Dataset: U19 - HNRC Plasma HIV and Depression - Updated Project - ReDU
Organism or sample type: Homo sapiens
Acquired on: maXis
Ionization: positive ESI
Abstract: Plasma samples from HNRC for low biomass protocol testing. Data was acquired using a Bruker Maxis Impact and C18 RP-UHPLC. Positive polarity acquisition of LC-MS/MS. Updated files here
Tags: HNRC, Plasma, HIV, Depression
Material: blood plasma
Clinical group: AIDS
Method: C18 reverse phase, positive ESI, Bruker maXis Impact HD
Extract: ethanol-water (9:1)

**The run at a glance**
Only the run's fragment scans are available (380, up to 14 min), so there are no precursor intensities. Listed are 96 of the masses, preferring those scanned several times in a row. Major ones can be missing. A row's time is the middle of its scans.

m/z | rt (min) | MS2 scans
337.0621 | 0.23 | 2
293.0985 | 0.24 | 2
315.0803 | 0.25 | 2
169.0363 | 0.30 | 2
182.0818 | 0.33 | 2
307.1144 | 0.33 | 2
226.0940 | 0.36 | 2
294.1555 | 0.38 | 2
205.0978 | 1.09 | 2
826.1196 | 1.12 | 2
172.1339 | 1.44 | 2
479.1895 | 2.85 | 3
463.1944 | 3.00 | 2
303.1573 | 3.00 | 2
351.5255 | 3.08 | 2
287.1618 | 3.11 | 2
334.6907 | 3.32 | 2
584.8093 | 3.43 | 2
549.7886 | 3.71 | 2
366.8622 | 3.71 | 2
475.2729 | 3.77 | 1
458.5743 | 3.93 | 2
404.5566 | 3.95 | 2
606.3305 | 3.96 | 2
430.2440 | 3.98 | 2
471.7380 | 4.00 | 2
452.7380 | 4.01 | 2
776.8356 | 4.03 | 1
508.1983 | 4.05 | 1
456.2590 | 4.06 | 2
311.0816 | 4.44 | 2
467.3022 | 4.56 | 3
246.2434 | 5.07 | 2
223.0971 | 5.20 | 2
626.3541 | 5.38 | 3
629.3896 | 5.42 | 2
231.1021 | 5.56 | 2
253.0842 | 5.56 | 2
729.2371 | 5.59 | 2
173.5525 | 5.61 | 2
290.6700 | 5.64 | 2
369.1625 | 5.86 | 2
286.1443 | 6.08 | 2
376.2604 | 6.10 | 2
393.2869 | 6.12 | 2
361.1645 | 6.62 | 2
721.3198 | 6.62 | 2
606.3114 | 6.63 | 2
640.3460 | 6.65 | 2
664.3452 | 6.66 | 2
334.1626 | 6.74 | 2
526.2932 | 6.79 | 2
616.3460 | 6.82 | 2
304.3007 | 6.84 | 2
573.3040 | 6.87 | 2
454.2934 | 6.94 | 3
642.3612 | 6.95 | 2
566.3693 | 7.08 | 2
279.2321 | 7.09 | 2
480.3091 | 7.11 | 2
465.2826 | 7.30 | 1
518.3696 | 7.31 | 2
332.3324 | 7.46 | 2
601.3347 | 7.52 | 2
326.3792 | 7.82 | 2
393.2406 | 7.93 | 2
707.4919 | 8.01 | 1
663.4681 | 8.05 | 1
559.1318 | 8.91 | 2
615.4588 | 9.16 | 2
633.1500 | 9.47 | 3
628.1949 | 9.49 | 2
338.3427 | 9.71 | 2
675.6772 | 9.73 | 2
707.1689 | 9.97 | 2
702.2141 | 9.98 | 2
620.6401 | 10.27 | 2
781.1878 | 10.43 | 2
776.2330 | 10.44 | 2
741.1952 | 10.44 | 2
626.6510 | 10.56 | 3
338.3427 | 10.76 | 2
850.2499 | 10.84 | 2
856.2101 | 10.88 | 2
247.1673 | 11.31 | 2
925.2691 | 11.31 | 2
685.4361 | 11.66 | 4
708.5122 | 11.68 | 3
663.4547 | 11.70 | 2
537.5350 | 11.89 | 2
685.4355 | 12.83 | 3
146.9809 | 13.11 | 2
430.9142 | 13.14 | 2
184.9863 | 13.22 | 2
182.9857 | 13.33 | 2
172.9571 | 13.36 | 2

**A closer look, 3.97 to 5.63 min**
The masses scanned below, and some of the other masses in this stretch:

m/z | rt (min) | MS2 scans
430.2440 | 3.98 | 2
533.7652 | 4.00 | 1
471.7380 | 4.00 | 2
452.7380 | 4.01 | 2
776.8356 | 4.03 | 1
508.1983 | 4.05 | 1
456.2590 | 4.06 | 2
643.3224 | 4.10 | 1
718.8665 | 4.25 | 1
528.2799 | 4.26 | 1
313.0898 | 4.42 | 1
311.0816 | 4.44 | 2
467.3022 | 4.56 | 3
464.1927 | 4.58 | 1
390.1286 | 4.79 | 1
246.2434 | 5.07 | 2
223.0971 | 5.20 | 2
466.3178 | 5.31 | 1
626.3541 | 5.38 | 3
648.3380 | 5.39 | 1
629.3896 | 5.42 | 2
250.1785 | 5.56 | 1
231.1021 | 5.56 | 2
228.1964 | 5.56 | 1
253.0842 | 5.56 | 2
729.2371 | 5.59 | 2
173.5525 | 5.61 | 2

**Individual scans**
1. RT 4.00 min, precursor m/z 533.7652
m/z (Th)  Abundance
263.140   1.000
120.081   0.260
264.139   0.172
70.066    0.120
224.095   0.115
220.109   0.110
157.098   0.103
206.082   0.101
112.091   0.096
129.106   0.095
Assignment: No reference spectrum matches. No confident formula. Fragments with one fitting formula: 120.081 C8H10N+, 70.066 C4H8N+. Possible markers: 120.081 (phenylalanine immonium).

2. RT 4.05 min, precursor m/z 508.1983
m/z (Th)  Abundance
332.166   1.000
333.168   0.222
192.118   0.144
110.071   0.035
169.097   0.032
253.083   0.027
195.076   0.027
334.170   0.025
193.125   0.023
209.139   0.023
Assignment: Ion C25H31FNO9+, likely [M+H]+ of C25H30FNO9; structure open. Confidence 0.87. Class: Organooxygen compounds.
Possible structures for C25H30FNO9 [M+H]+ (probability): COc1cc(OCC2CNCCC2c2ccc(F)cc2)ccc1OC1OC(C(=O)O)C(O)C(O)C1O (0.15); COc1cc(OC2OC(C(=O)O)C(O)C(O)C2O)ccc1OCC1CNCCC1c1ccc(F)cc1 (in silico) (0.05); COc1ccc(OCC2CNCCC2c2ccc(F)cc2)cc1OC1OC(C(=O)O)C(O)C(O)C1O (in silico) (0.03); none of these (0.77)
Assigned peaks: 192.118 C12H15FN+

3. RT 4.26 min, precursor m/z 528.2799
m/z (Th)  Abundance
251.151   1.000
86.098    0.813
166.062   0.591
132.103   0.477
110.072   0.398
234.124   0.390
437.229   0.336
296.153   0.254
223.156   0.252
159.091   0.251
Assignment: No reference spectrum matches. No confident formula. Fragments with one fitting formula: 132.103 C6H14NO2+.

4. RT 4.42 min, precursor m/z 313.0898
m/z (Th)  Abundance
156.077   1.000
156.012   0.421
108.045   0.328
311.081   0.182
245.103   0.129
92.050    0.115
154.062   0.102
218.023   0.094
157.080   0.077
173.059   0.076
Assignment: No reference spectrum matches. No confident formula. Fragments with one fitting formula: 154.062 C6H8N3O2+, 92.050 C6H6N+.

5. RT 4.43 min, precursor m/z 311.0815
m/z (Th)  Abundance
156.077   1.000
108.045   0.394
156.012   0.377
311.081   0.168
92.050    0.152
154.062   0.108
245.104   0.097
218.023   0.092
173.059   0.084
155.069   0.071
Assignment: Likely Sulfadimethoxine, COc1cc(NS(=O)(=O)c2ccc(N)cc2)nc(OC)n1 (C12H14N4O4S, [M+H]+). Confidence 0.79. Class: Benzene and substituted derivatives.
Possible structures for C12H14N4O4S [M+H]+ (probability): Sulfadimethoxine, COc1cc(NS(=O)(=O)c2ccc(N)cc2)nc(OC)n1 (0.79); sulphamoprine, COc1cc(OC)nc(NS(=O)(=O)c2ccc(N)cc2)n1 (0.09); Sulfadoxine, COc1ncnc(NS(=O)(=O)c2ccc(N)cc2)c1OC (0.05); none of these (0.07)
Assigned peaks: 92.050 C6H6N+ (piece *c1ccc(N)cc1); 108.045 C6H6NO+; 154.062 C6H8N3O2+ (piece *Nc1cc(OC)nc(OC)n1); 156.012 C6H6NO2S+ (piece *S(=O)(=O)c1ccc(N)cc1); 156.077 C6H10N3O2+ (piece *Nc1cc(OC)nc(OC)n1); 218.023 C6H8N3O4S+ (piece *S(=O)(=O)Nc1cc(OC)nc(OC)n1); 245.104 C12H13N4O2+; 311.081 C12H15N4O4S+ precursor

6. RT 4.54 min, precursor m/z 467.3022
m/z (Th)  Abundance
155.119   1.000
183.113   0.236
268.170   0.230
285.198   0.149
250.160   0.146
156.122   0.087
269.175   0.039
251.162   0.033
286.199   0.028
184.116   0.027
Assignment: Tentatively CC(C)C(C(=O)NC(Cc1ccccc1)CC(O)C(N)Cc1ccccc1)N1CCCNC1=O (C27H38N4O3, [M+H]+). Confidence 0.56. Class: Carboxylic acids and derivatives.
Possible structures for C27H38N4O3 [M+H]+ (probability): CC(C)C(C(=O)NC(Cc1ccccc1)CC(O)C(N)Cc1ccccc1)N1CCCNC1=O (0.56); none of these (0.44)
Assigned peaks: 155.119 C8H15N2O+; 183.113 C9H15N2O2+; 250.160 C18H20N+; 268.170 C18H22NO+; 285.198 C18H25N2O+

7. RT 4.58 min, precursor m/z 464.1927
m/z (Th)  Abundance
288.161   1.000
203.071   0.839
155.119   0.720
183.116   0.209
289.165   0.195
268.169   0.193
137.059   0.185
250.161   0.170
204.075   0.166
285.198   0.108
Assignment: Ion C23H30NO9+, likely [M+H]+ of C23H29NO9; structure open. Confidence 0.88. Class: Organooxygen compounds. A better scan would help confirm this.
Possible structures for C23H29NO9 [M+H]+ (probability): COc1cc(C=CC=CC(=O)N2CCCCC2)ccc1OC1OC(C(=O)O)C(O)C(O)C1O (in silico) (0.17); none of these (0.83)
Assigned peaks: 137.059 C8H9O2+; 203.071 C12H11O3+; 250.161 C18H20N+; 268.169 C18H22NO+; 288.161 C17H22NO3+

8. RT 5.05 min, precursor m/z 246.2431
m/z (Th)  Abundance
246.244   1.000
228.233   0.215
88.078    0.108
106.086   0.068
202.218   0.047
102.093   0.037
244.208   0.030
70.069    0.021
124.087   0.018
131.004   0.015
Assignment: Composition C14H32NO2+; not identified further. Confidence 0.98. Class: Fatty Acyls. A better scan would help confirm this.
Assigned peaks: 202.218 C12H28NO+; 228.233 C14H30NO+; 246.244 C14H32NO2+ precursor

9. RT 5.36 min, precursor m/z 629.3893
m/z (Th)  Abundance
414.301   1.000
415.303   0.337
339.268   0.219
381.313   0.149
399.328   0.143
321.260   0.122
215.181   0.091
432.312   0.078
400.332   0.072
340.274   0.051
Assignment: Ion formula probably C33H57O11+. A better scan would help confirm this. Confidence 0.65.
Assigned peaks: 215.181 C16H23+; 321.260 C24H33+; 339.268 C24H35O+; 399.328 C27H43O2+

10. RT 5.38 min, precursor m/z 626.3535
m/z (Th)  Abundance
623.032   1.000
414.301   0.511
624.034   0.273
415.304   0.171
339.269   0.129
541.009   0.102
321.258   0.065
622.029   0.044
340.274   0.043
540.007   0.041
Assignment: Ion C32H52NO11+, likely [M+H]+ of C32H51NO11; structure open. Some main peaks are unassigned, so the spectrum may be mixed.

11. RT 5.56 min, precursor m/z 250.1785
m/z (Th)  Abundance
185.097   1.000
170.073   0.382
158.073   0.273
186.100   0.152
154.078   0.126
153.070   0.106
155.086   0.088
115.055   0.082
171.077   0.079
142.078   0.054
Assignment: Composition C13H25NNaO2+; not identified further. Another ion of the same compound would help confirm this. Some main peaks are unassigned, so the spectrum may be mixed.

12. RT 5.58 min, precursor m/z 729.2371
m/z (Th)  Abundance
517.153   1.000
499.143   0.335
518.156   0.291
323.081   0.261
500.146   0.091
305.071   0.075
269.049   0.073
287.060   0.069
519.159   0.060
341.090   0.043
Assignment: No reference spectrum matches. Ranked ion formulas (unconfirmed): C31H41N2O18+, score 0.11.

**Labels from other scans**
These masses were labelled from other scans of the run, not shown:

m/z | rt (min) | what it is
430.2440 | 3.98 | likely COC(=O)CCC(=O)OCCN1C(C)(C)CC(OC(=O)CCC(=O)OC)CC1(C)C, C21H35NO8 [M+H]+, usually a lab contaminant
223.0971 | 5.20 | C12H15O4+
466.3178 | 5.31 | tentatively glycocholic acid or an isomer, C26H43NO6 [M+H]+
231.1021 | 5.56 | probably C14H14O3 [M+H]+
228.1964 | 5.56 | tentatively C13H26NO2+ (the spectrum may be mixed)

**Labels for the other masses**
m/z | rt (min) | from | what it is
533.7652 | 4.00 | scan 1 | unlabelled
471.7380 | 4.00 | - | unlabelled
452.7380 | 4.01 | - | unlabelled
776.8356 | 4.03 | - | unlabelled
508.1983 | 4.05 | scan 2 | probably C25H30FNO9 [M+H]+
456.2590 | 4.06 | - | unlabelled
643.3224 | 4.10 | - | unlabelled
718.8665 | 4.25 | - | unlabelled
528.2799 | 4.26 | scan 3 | unlabelled
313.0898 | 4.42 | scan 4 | unlabelled
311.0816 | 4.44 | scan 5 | likely Sulfadimethoxine, C12H14N4O4S [M+H]+, often an added standard
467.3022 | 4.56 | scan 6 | tentatively CC(C)C(C(=O)NC(Cc1ccccc1)CC(O)C(N)Cc1ccccc1)N1CCCNC1=O, C27H38N4O3 [M+H]+
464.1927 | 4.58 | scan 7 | probably C23H29NO9 [M+H]+
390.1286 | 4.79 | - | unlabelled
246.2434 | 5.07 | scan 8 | probably C14H32NO2+
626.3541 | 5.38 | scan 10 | probably C32H51NO11 [M+H]+ (the spectrum may be mixed)
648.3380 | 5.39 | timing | probably [M+Na]+ of the molecule that gives 626.3541 (C32H51NO11)
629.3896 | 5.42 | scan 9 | tentatively C33H57O11+
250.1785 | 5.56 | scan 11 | probably C13H25NNaO2+ (the spectrum may be mixed)
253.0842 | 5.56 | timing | probably [M+Na]+ of the molecule that gives 231.1021 (C14H14O3)
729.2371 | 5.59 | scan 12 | unlabelled
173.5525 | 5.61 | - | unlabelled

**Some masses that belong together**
- At 5.38 min, 2 masses probably come from one molecule, C32H51NO11: 626.3541 [M+H]+ and 648.3380 [M+Na]+.
- At 5.56 min, 2 masses probably come from one molecule, C14H14O3: 231.1021 [M+H]+ and 253.0842 [M+Na]+.